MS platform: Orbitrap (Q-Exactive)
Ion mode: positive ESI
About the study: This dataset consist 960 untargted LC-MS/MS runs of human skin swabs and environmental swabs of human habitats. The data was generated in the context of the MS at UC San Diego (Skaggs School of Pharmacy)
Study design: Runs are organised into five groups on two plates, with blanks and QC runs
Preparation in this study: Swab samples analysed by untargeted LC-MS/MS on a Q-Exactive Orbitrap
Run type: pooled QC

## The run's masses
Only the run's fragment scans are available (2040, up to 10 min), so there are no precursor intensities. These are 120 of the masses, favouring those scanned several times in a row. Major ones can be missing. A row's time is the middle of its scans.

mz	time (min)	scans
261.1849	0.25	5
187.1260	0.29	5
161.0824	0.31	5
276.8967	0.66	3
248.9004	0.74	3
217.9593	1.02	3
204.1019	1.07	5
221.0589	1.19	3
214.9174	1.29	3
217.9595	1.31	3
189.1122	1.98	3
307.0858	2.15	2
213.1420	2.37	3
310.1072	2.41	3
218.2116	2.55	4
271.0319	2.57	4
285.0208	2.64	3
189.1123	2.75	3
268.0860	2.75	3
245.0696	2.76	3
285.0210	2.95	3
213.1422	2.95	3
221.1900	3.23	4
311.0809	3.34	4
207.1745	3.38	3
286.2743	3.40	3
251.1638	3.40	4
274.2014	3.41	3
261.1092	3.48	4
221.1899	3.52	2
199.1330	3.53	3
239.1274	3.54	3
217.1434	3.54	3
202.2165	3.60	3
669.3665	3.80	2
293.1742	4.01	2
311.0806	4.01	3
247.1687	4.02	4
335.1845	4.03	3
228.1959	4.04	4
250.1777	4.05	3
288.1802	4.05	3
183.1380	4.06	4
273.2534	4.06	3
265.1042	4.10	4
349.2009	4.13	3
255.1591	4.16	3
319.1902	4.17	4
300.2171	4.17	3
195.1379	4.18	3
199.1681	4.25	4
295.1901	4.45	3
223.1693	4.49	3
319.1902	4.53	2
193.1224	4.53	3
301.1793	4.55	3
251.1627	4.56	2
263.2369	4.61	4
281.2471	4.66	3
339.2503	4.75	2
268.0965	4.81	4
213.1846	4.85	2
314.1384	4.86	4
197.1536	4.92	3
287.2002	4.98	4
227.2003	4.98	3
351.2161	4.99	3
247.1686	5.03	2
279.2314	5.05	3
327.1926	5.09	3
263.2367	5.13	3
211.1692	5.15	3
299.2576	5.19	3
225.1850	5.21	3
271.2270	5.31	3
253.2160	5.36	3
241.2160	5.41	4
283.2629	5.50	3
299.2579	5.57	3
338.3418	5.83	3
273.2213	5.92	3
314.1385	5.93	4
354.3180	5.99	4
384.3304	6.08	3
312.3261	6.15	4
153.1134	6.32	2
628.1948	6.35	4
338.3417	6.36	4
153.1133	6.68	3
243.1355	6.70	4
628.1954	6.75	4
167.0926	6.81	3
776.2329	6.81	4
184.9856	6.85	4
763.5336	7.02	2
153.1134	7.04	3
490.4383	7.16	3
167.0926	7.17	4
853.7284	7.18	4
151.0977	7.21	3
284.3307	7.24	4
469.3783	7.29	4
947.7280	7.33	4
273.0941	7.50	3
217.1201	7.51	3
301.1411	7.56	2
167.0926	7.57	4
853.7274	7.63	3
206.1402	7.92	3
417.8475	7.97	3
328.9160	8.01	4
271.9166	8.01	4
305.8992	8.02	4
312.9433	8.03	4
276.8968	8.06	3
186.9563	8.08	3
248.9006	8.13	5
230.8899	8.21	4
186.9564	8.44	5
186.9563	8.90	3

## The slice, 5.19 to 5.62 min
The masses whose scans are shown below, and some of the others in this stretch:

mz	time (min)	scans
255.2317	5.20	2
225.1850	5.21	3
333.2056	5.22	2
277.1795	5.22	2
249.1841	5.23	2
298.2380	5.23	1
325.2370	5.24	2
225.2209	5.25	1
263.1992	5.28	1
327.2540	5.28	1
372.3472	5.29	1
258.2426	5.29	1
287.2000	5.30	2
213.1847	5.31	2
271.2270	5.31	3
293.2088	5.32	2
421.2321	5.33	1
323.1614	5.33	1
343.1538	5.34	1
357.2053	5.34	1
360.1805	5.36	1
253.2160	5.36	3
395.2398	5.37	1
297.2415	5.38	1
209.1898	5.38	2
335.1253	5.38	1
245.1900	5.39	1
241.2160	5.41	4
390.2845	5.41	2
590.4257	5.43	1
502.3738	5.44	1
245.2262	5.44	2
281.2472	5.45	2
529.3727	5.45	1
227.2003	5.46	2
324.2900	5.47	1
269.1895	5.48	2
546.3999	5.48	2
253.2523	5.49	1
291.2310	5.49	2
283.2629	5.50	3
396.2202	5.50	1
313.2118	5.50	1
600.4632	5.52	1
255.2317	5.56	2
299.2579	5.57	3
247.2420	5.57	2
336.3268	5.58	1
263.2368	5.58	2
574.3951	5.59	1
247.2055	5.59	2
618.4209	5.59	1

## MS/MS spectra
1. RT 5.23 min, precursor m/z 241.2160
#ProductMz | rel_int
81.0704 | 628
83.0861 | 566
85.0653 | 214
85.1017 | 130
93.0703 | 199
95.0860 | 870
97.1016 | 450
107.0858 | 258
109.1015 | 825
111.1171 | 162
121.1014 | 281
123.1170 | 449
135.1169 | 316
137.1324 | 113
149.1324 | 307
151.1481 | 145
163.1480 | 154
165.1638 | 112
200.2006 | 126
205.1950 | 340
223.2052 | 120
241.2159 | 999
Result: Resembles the [M+H]+ spectrum of Lactobacillic acid (CCCCCCC1CC1CCCCCCCCCC(=O)O, m/z 297.2788); the precursor differs by -C4H8. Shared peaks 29, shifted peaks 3. Formula C15H28O2, [M+H]+. The link is tentative.
Assigned peaks: 81.0704 = C6H9+ | 83.0861 = C6H11+ | 85.0653 = C5H9O+ | 85.1017 = C6H13+ | 93.0703 = C7H9+ | 95.0860 = C7H11+ | 97.1016 = C7H13+ | 107.0858 = C8H11+ | 109.1015 = C8H13+ | 111.1171 = C8H15+ | 123.1170 = C9H15+ | 137.1324 = C10H17+ | 151.1481 = C11H19+ (loss of C4H10O2) | 163.1480 = C12H19+ | 165.1638 = C12H21+ (loss of C3H8O2) | 205.1950 = C15H25+ (loss of 2 H2O) | 223.2052 = C15H27O+ (loss of H2O) | 241.2159 = C15H29O2+ precursor

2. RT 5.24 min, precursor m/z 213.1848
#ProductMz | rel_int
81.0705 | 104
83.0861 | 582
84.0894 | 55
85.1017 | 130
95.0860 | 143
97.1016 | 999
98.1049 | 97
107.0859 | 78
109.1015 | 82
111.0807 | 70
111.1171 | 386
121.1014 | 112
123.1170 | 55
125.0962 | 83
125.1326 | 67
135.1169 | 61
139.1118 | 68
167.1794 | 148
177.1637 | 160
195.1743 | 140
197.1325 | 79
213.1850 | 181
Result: [M+H]+ of C13H24O2. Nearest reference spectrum delta-Tridecalactone, CCCCCCCCC1CCCC(=O)O1; the fit is partial, so an isomer is as likely. Belongs to Organoheterocyclic compounds > Lactones.
Assigned peaks: 81.0705 = C6H9+ | 83.0861 = C6H11+ | 85.1017 = C6H13+ | 95.0860 = C7H11+ | 97.1016 = C7H13+ | 107.0859 = C8H11+ | 109.1015 = C8H13+ | 111.1171 = C8H15+ | 123.1170 = C9H15+ (loss of C4H10O2) | 125.0962 = C8H13O+ (loss of C5H12O) | 135.1169 = C10H15+ | 139.1118 = C9H15O+ (loss of C4H10O) | 177.1637 = C13H21+ (loss of 2 H2O) | 195.1743 = C13H23O+ (loss of H2O) | 213.1850 = C13H25O2+ precursor

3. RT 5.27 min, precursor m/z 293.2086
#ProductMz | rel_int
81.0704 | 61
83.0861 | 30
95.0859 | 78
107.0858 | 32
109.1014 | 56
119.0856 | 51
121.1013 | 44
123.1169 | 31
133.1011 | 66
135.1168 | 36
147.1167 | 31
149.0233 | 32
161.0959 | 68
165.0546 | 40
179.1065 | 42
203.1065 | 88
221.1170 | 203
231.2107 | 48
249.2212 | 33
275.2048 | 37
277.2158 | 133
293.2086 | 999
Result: Composition C16H30NaO3+; not identified further. Another ion of the same compound would help confirm this.

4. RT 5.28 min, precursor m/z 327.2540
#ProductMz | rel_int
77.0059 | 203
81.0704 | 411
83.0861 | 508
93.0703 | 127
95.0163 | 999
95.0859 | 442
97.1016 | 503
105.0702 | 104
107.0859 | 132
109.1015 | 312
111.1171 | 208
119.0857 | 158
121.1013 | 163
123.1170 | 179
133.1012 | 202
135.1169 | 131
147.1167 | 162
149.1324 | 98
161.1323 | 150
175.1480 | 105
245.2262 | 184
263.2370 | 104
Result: Composition C19H35O4+; not identified further. This scan alone may not settle the call. Estimated probability 0.95.
Assigned peaks: 81.0704 = C6H9+ | 83.0861 = C6H11+ | 93.0703 = C7H9+ | 95.0859 = C7H11+ | 97.1016 = C7H13+ | 105.0702 = C8H9+ | 107.0859 = C8H11+ | 109.1015 = C8H13+ | 111.1171 = C8H15+ | 119.0857 = C9H11+ | 123.1170 = C9H15+ | 133.1012 = C10H13+ | 135.1169 = C10H15+ | 147.1167 = C11H15+ | 149.1324 = C11H17+ | 161.1323 = C12H17+ | 175.1480 = C13H19+ | 245.2262 = C18H29+ | 263.2370 = C18H31O+ (loss of CH2O2 + H2O)

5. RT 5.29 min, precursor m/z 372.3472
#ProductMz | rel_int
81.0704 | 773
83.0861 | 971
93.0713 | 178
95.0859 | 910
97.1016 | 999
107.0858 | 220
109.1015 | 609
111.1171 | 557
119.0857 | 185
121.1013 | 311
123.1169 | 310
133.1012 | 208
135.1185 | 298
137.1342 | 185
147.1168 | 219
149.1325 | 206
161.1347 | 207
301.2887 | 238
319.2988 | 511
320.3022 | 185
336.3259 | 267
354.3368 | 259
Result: Composition C22H46NO3+; not identified further. Estimated probability 1.00.
Assigned peaks: 81.0704 = C6H9+ | 83.0861 = C6H11+ | 95.0859 = C7H11+ | 97.1016 = C7H13+ | 107.0858 = C8H11+ | 109.1015 = C8H13+ | 111.1171 = C8H15+ | 119.0857 = C9H11+ | 123.1169 = C9H15+ | 133.1012 = C10H13+ | 147.1168 = C11H15+ | 149.1325 = C11H17+ | 301.2887 = C22H37+ | 336.3259 = C22H42NO+ (loss of 2 H2O) | 354.3368 = C22H44NO2+ (loss of H2O)

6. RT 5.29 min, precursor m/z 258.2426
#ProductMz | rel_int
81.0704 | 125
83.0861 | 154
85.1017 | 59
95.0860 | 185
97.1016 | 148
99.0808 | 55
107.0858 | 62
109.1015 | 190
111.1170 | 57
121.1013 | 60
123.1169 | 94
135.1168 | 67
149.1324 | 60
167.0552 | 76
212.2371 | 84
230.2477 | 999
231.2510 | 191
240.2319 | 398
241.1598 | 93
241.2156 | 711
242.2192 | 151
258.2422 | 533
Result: Composition C15H32NO2+; not identified further. Estimated probability 1.00.
Assigned peaks: 81.0704 = C6H9+ | 83.0861 = C6H11+ | 85.1017 = C6H13+ | 95.0860 = C7H11+ | 97.1016 = C7H13+ | 99.0808 = C6H11O+ | 107.0858 = C8H11+ | 109.1015 = C8H13+ | 111.1170 = C8H15+ | 123.1169 = C9H15+ | 135.1168 = C10H15+ | 212.2371 = C14H30N+ (loss of CH2O2) | 230.2477 = C14H32NO+ (loss of CO) | 240.2319 = C15H30NO+ (loss of H2O) | 258.2422 = C15H32NO2+ precursor

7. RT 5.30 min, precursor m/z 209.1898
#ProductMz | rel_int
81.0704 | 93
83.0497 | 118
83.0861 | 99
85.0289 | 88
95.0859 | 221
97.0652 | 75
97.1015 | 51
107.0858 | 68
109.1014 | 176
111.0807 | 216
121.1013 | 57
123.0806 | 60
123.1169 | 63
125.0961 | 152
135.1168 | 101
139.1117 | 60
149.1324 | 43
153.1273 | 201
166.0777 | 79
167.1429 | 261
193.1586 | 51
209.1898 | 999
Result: Composition C14H25O+; not identified further. Estimated probability 1.00.
Assigned peaks: 81.0704 = C6H9+ | 83.0497 = C5H7O+ | 83.0861 = C6H11+ | 95.0859 = C7H11+ | 97.0652 = C6H9O+ | 97.1015 = C7H13+ | 107.0858 = C8H11+ | 109.1014 = C8H13+ | 111.0807 = C7H11O+ (loss of C7H14) | 123.0806 = C8H11O+ (loss of C6H14) | 123.1169 = C9H15+ (loss of C5H10O) | 125.0961 = C8H13O+ (loss of C6H12) | 135.1168 = C10H15+ (loss of C4H10O) | 139.1117 = C9H15O+ (loss of C5H10) | 149.1324 = C11H17+ (loss of C3H8O) | 153.1273 = C10H17O+ (loss of C4H8) | 167.1429 = C11H19O+ (loss of C3H6) | 193.1586 = C13H21O+ (loss of CH4) | 209.1898 = C14H25O+ precursor

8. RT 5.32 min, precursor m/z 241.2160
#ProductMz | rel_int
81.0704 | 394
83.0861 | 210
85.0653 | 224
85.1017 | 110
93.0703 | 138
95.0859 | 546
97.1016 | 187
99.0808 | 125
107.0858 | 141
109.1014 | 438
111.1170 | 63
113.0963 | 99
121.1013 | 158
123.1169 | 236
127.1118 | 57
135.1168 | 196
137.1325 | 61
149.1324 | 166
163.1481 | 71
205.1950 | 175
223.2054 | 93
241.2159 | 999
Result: Composition C15H29O2+; not identified further. Estimated probability 1.00.
Assigned peaks: 81.0704 = C6H9+ | 83.0861 = C6H11+ | 85.0653 = C5H9O+ | 85.1017 = C6H13+ | 93.0703 = C7H9+ | 95.0859 = C7H11+ | 97.1016 = C7H13+ | 99.0808 = C6H11O+ | 107.0858 = C8H11+ | 109.1014 = C8H13+ | 111.1170 = C8H15+ | 113.0963 = C7H13O+ | 123.1169 = C9H15+ | 127.1118 = C8H15O+ | 137.1325 = C10H17+ | 163.1481 = C12H19+ | 205.1950 = C15H25+ (loss of 2 H2O) | 223.2054 = C15H27O+ (loss of H2O) | 241.2159 = C15H29O2+ precursor

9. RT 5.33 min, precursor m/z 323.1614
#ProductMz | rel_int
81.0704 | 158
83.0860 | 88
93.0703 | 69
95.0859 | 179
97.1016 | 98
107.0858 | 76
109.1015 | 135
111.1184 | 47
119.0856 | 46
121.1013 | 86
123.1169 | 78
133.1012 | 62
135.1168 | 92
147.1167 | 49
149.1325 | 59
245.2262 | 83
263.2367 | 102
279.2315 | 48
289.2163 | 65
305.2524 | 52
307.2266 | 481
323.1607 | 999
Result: Fragments with one fitting formula: 149.1325 C11H17+, 147.1167 C11H15+, 135.1168 C10H15+, 133.1012 C10H13+, 123.1169 C9H15+, 119.0856 C9H11+, 109.1015 C8H13+, 107.0858 C8H11+, 97.1016 C7H13+, 95.0859 C7H11+, 93.0703 C7H9+, 83.0860 C6H11+, 81.0704 C6H9+.

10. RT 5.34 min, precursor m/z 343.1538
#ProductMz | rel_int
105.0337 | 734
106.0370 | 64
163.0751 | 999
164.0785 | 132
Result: [M+H]+ of C20H22O5; best candidate, uncertain: Di(propylene glycol) dibenzoate, CC(COCC(C)OC(=O)c1ccccc1)OC(=O)c1ccccc1. Estimated probability 0.61.
Ranked candidates for C20H22O5 [M+H]+: Di(propylene glycol) dibenzoate, CC(COCC(C)OC(=O)c1ccccc1)OC(=O)c1ccccc1, p=61% | 2-(2-benzoyloxypropoxy)propyl benzoate, CC(COC(=O)c1ccccc1)OCC(C)OC(=O)c1ccccc1, p=11% | 3-(3-benzoyloxypropoxy)propyl benzoate, O=C(OCCCOCCCOC(=O)c1ccccc1)c1ccccc1, p=10% | 2-(1-benzoyloxypropan-2-yloxy)propyl benzoate, CC(COC(=O)c1ccccc1)OC(C)COC(=O)c1ccccc1, p=9% | something else, p=9%
Assigned peaks: 105.0337 = C7H5O+ | 163.0751 = C10H11O2+

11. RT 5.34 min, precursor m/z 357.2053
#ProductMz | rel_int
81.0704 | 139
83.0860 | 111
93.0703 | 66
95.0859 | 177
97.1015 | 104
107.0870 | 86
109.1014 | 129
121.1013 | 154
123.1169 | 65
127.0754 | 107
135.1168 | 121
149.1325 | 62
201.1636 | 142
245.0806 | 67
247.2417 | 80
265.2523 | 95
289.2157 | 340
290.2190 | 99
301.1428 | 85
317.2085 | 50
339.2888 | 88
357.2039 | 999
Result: Tentative composition C20H30NaO4+. Another ion of the same compound would help confirm this. Estimated probability 0.74.
Assigned peaks: 81.0704 = C6H9+ | 83.0860 = C6H11+ | 93.0703 = C7H9+ | 95.0859 = C7H11+ | 97.1015 = C7H13+ | 109.1014 = C8H13+ | 123.1169 = C9H15+ | 127.0754 = C7H11O2+ | 135.1168 = C10H15+ | 149.1325 = C11H17+ | 201.1636 = C15H21+ | 301.1428 = C16H22NaO4+ (loss of C4H8) | 357.2039 = C20H30NaO4+ precursor

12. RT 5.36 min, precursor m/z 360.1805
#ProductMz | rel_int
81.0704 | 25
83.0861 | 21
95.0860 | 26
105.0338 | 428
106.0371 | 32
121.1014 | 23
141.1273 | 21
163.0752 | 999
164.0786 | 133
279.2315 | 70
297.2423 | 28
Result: Appears at about the same time as scan 10, and the two masses fit one molecule, C20H22O5, as [M+H]+ there and [M+NH4]+ here. [M+NH4]+ of C20H22O5; best candidate, uncertain: Di(propylene glycol) dibenzoate, CC(COCC(C)OC(=O)c1ccccc1)OC(=O)c1ccccc1. Estimated probability 0.62.
Ranked candidates for C20H22O5 [M+NH4]+: Di(propylene glycol) dibenzoate, CC(COCC(C)OC(=O)c1ccccc1)OC(=O)c1ccccc1, p=62% | 2-(2-benzoyloxypropoxy)propyl benzoate, CC(COC(=O)c1ccccc1)OCC(C)OC(=O)c1ccccc1, p=14% | 2-(1-benzoyloxypropan-2-yloxy)propyl benzoate, CC(COC(=O)c1ccccc1)OC(C)COC(=O)c1ccccc1, p=6% | 3-(3-benzoyloxypropoxy)propyl benzoate, O=C(OCCCOCCCOC(=O)c1ccccc1)c1ccccc1, p=4% | something else, p=14%
Assigned peaks: 105.0338 = C7H5O+ | 163.0752 = C10H11O2+

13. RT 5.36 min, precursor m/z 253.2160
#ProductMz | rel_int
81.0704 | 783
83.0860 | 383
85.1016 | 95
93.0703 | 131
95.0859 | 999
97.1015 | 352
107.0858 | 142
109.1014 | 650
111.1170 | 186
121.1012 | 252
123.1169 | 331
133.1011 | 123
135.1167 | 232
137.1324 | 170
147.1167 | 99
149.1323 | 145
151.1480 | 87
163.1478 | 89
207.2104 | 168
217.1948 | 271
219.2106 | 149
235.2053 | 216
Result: Level 3: related to FA 20:2, with -C4H8 (-56.0626 Da). (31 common, 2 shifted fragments) Likely C16H28O2, observed as [M+H]+. Suggests C4H8 fewer (shorter chain). The formula is firmer than the structure.
Assigned peaks: 81.0704 = C6H9+ | 83.0860 = C6H11+ | 85.1016 = C6H13+ | 93.0703 = C7H9+ | 95.0859 = C7H11+ | 97.1015 = C7H13+ | 107.0858 = C8H11+ | 109.1014 = C8H13+ | 111.1170 = C8H15+ | 123.1169 = C9H15+ | 133.1011 = C10H13+ | 135.1167 = C10H15+ | 137.1324 = C10H17+ | 149.1323 = C11H17+ | 151.1480 = C11H19+ | 163.1478 = C12H19+ (loss of C4H10O2) | 217.1948 = C16H25+ (loss of 2 H2O) | 235.2053 = C16H27O+ (loss of H2O)

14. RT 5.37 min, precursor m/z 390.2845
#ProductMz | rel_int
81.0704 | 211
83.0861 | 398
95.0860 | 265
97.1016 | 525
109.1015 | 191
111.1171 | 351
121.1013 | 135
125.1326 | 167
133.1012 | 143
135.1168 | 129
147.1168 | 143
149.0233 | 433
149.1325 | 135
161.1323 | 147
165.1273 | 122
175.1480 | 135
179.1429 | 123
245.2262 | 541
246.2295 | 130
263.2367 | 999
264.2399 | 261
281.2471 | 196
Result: Tentative composition C20H40NO6+. This spectrum alone may not be enough to confirm it. Estimated probability 0.55.
Assigned peaks: 81.0704 = C6H9+ | 83.0861 = C6H11+ | 95.0860 = C7H11+ | 97.1016 = C7H13+ | 109.1015 = C8H13+ | 111.1171 = C8H15+ | 125.1326 = C9H17+ | 133.1012 = C10H13+ | 135.1168 = C10H15+ | 147.1168 = C11H15+ | 149.0233 = C8H5O3+ | 149.1325 = C11H17+ | 161.1323 = C12H17+ | 165.1273 = C11H17O+ | 175.1480 = C13H19+ | 179.1429 = C12H19O+ | 245.2262 = C18H29+ | 263.2367 = C18H31O+ | 281.2471 = C18H33O2+

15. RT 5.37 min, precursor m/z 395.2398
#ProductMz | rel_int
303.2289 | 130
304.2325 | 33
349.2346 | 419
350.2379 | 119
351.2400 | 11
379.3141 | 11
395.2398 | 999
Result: Tentative composition C20H36NaO6+. Estimated probability 0.67.
Assigned peaks: 303.2289 = C18H32NaO2+ (loss of C2H4O4) | 349.2346 = C19H34NaO4+ (loss of CH2O2) | 395.2398 = C20H36NaO6+ precursor

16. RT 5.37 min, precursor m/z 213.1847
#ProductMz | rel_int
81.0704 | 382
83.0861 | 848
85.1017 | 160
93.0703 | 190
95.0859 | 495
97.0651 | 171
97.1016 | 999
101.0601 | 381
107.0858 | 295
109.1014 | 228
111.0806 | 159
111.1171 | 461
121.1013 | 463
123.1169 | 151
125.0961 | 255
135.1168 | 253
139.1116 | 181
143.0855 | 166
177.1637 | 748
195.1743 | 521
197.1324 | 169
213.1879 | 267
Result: Level 3: C13H24O2 | [M+H]+ | delta-Tridecalactone or isomer | C1(CCCCCCCC)CCCC(=O)O1. Belongs to Organoheterocyclic compounds / Lactones.
Assigned peaks: 81.0704 = C6H9+ | 83.0861 = C6H11+ | 85.1017 = C6H13+ | 93.0703 = C7H9+ | 95.0859 = C7H11+ | 97.1016 = C7H13+ | 101.0601 = C5H9O2+ | 107.0858 = C8H11+ | 109.1014 = C8H13+ | 111.1171 = C8H15+ | 123.1169 = C9H15+ (loss of C4H10O2) | 125.0961 = C8H13O+ (loss of C5H12O) | 135.1168 = C10H15+ | 139.1116 = C9H15O+ (loss of C4H10O) | 177.1637 = C13H21+ (loss of 2 H2O) | 195.1743 = C13H23O+ (loss of H2O) | 213.1879 = C13H25O2+ precursor

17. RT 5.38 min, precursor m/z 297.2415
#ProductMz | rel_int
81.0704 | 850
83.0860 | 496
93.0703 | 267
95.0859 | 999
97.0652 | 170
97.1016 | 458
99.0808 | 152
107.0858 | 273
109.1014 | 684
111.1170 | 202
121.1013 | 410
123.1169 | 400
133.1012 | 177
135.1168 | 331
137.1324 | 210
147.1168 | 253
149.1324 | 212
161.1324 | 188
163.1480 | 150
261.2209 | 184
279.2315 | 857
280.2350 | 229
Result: Composition C18H33O3+; not identified further. Estimated probability 1.00.
Assigned peaks: 81.0704 = C6H9+ | 83.0860 = C6H11+ | 93.0703 = C7H9+ | 95.0859 = C7H11+ | 97.0652 = C6H9O+ | 97.1016 = C7H13+ | 99.0808 = C6H11O+ | 107.0858 = C8H11+ | 109.1014 = C8H13+ | 111.1170 = C8H15+ | 123.1169 = C9H15+ | 133.1012 = C10H13+ | 135.1168 = C10H15+ | 137.1324 = C10H17+ | 147.1168 = C11H15+ | 149.1324 = C11H17+ | 161.1324 = C12H17+ | 163.1480 = C12H19+ | 261.2209 = C18H29O+ (loss of 2 H2O) | 279.2315 = C18H31O2+ (loss of H2O)

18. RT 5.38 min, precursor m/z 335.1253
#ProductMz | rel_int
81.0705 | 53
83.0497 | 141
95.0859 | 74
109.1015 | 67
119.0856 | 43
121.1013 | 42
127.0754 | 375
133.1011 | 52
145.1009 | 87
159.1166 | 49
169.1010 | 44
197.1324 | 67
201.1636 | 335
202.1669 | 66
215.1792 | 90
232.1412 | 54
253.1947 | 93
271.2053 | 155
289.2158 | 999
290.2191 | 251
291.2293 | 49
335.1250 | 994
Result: Composition C19H20NaO4+; not identified further. Another ion of the same compound would help confirm this. Much of the strong signal is not assigned to this ion.

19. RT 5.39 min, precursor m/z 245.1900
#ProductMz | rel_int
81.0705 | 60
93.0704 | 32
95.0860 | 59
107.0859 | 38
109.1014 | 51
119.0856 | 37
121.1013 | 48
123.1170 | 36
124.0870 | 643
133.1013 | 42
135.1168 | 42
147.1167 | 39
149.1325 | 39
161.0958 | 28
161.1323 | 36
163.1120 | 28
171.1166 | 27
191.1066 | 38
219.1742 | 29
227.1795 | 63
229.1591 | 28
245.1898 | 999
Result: Composition C17H25O+; not identified further.

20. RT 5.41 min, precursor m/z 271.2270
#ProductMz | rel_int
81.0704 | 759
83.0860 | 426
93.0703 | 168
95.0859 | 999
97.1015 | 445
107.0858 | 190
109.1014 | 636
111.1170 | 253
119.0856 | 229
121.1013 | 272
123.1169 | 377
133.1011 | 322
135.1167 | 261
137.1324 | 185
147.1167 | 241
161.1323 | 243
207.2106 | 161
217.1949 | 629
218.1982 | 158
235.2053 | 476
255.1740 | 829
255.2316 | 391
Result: Ion C16H31O3+, likely [M+H]+ of C16H30O3; structure open. Estimated probability 0.93.
Assigned peaks: 81.0704 = C6H9+ | 83.0860 = C6H11+ | 93.0703 = C7H9+ | 95.0859 = C7H11+ | 97.1015 = C7H13+ | 107.0858 = C8H11+ | 109.1014 = C8H13+ | 111.1170 = C8H15+ | 119.0856 = C9H11+ | 123.1169 = C9H15+ | 133.1011 = C10H13+ | 135.1167 = C10H15+ | 137.1324 = C10H17+ | 147.1167 = C11H15+ | 207.2106 = C15H27+ (loss of CH2O2 + H2O) | 217.1949 = C16H25+ (loss of 3 H2O) | 235.2053 = C16H27O+ (loss of 2 H2O)

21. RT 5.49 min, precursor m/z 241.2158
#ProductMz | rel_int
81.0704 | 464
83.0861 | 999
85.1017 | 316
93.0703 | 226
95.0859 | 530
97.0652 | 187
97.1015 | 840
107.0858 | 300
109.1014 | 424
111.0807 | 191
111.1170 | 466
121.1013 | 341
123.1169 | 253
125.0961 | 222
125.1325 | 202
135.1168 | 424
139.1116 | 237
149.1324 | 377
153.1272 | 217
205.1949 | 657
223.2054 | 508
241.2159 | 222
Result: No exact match. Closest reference: Lactobacillic acid, CCCCCCC1CC1CCCCCCCCCC(=O)O ([M+H]+ 297.2788), shifted by -56.0626 (-C4H8). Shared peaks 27, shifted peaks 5. So [M+H]+ of C15H28O2. The link is tentative.
Assigned peaks: 81.0704 = C6H9+ | 83.0861 = C6H11+ | 85.1017 = C6H13+ | 93.0703 = C7H9+ | 95.0859 = C7H11+ | 97.0652 = C6H9O+ | 97.1015 = C7H13+ | 107.0858 = C8H11+ | 109.1014 = C8H13+ | 111.0807 = C7H11O+ | 111.1170 = C8H15+ | 123.1169 = C9H15+ | 125.0961 = C8H13O+ | 125.1325 = C9H17+ | 139.1116 = C9H15O+ | 153.1272 = C10H17O+ (loss of C5H12O) | 205.1949 = C15H25+ (loss of 2 H2O) | 223.2054 = C15H27O+ (loss of H2O) | 241.2159 = C15H29O2+ precursor

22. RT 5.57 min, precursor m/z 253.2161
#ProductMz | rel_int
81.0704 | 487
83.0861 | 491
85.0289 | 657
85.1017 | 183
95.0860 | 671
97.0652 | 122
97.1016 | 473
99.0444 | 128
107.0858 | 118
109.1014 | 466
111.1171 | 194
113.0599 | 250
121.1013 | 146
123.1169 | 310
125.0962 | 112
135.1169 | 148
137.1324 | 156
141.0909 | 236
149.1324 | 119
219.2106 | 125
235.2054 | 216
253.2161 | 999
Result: Comes out with scan 20, and the two masses fit one molecule, C16H30O3, as [M+H]+ there and [M+H-H2O]+ here. So this ion is probably C16H29O2+.
Assigned peaks: 81.0704 = C6H9+ | 83.0861 = C6H11+ | 85.0289 = C4H5O2+ | 85.1017 = C6H13+ | 95.0860 = C7H11+ | 97.0652 = C6H9O+ | 97.1016 = C7H13+ | 99.0444 = C5H7O2+ | 107.0858 = C8H11+ | 109.1014 = C8H13+ | 111.1171 = C8H15+ | 113.0599 = C6H9O2+ | 123.1169 = C9H15+ | 125.0962 = C8H13O+ | 135.1169 = C10H15+ | 137.1324 = C10H17+ | 141.0909 = C8H13O2+ | 149.1324 = C11H17+ | 235.2054 = C16H27O+ (loss of H2O) | 253.2161 = C16H29O2+ precursor

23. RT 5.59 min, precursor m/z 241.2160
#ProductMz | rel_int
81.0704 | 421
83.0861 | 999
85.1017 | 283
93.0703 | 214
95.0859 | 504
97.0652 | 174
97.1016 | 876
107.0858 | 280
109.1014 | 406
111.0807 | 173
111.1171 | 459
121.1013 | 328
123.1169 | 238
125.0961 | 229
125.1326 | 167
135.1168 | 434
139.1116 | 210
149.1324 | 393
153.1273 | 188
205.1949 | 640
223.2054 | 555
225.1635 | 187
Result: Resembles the [M+H]+ spectrum of Lactobacillic acid (CCCCCCC1CC1CCCCCCCCCC(=O)O, m/z 297.2788); the precursor differs by -C4H8. 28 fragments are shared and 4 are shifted. That gives C15H28O2 ([M+H]+). The scaffold is a hypothesis.
Assigned peaks: 81.0704 = C6H9+ | 83.0861 = C6H11+ | 85.1017 = C6H13+ | 93.0703 = C7H9+ | 95.0859 = C7H11+ | 97.0652 = C6H9O+ | 97.1016 = C7H13+ | 107.0858 = C8H11+ | 109.1014 = C8H13+ | 111.0807 = C7H11O+ | 111.1171 = C8H15+ | 123.1169 = C9H15+ | 125.0961 = C8H13O+ | 125.1326 = C9H17+ | 139.1116 = C9H15O+ | 153.1273 = C10H17O+ (loss of C5H12O) | 205.1949 = C15H25+ (loss of 2 H2O) | 223.2054 = C15H27O+ (loss of H2O)

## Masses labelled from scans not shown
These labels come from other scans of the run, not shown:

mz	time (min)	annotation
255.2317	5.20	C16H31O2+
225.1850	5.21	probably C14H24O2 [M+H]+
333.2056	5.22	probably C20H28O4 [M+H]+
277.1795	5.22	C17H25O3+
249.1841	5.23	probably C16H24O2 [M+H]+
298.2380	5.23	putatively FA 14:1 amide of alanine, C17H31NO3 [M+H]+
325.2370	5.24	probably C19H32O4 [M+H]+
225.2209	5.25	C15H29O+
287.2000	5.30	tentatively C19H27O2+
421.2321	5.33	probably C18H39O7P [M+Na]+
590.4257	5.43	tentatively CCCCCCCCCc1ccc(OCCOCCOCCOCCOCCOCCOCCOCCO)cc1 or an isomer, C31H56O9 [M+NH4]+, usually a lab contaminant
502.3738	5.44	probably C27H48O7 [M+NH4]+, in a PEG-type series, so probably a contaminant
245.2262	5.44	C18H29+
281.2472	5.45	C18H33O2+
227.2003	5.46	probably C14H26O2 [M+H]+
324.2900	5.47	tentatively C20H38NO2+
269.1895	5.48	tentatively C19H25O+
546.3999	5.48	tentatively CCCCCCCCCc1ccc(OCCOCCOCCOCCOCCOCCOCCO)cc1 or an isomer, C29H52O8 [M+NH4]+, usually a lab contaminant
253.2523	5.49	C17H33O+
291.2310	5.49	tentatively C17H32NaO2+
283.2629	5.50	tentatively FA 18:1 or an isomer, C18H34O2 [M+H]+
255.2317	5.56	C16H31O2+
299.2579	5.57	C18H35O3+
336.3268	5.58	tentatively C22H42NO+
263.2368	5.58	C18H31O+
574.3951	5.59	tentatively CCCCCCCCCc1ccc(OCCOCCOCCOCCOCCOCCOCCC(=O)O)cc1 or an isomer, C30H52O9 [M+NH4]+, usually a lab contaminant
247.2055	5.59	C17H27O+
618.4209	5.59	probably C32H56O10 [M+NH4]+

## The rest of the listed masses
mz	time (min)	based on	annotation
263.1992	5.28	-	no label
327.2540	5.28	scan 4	probably C19H35O4+
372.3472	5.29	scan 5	C22H46NO3+
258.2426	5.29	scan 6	C15H32NO2+
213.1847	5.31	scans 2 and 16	tentatively delta-Tridecalactone or an isomer, C13H24O2 [M+H]+
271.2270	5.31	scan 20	probably C16H30O3 [M+H]+
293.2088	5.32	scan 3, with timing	probably [M+Na]+ of the molecule that gives 271.2270 (C16H30O3)
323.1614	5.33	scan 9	no label
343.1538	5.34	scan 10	tentatively Di(propylene glycol) dibenzoate, C20H22O5 [M+H]+, usually a lab contaminant
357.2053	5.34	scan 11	tentatively C20H30NaO4+
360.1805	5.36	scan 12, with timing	probably [M+NH4]+ of the molecule that gives 343.1538 (tentatively Di(propylene glycol) dibenzoate), usually a lab contaminant
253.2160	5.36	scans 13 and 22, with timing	probably [M+H-H2O]+ of the molecule that gives 271.2270 (C16H30O3)
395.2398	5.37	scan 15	tentatively C20H36NaO6+
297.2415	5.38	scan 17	C18H33O3+
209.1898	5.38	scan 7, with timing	probably [M+H-H2O]+ of the molecule that gives 227.2003 (C14H26O2)
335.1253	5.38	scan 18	probably C19H20NaO4+ (the spectrum may be mixed)
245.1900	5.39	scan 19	probably C17H25O+
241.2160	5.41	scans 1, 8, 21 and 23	probably C15H28O2 [M+H]+
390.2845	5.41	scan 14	tentatively C20H40NO6+
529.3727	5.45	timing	probably [M+H]+ of the molecule that gives 546.3999 (tentatively CCCCCCCCCc1ccc(OCCOCCOCCOCCOCCOCCOCCO)cc1 or an isomer), usually a lab contaminant
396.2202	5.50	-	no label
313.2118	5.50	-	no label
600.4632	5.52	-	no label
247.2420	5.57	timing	probably [M+H-2H2O]+ of the molecule that gives 283.2629 (tentatively FA 18:1 or an isomer)

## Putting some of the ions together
- At 5.31 min, 3 masses probably come from one molecule, C16H30O3: 271.2270 [M+H]+, 293.2088 [M+Na]+ and 253.2160 [M+H-H2O]+.
- At 5.34 min, 2 masses probably come from one molecule, tentatively Di(propylene glycol) dibenzoate (C20H22O5), usually a lab contaminant: 343.1538 [M+H]+ and 360.1805 [M+NH4]+.
- At 5.46 min, 2 masses probably come from one molecule, C14H26O2: 227.2003 [M+H]+ and 209.1898 [M+H-H2O]+.
- At 5.48 min, 2 masses probably come from one molecule, tentatively CCCCCCCCCc1ccc(OCCOCCOCCOCCOCCOCCOCCO)cc1 or an isomer (C29H52O8), usually a lab contaminant: 546.3999 [M+NH4]+ and 529.3727 [M+H]+.
- At 5.50 min, 2 masses probably come from one molecule, tentatively FA 18:1 or an isomer (C18H34O2): 283.2629 [M+H]+ and 247.2420 [M+H-2H2O]+.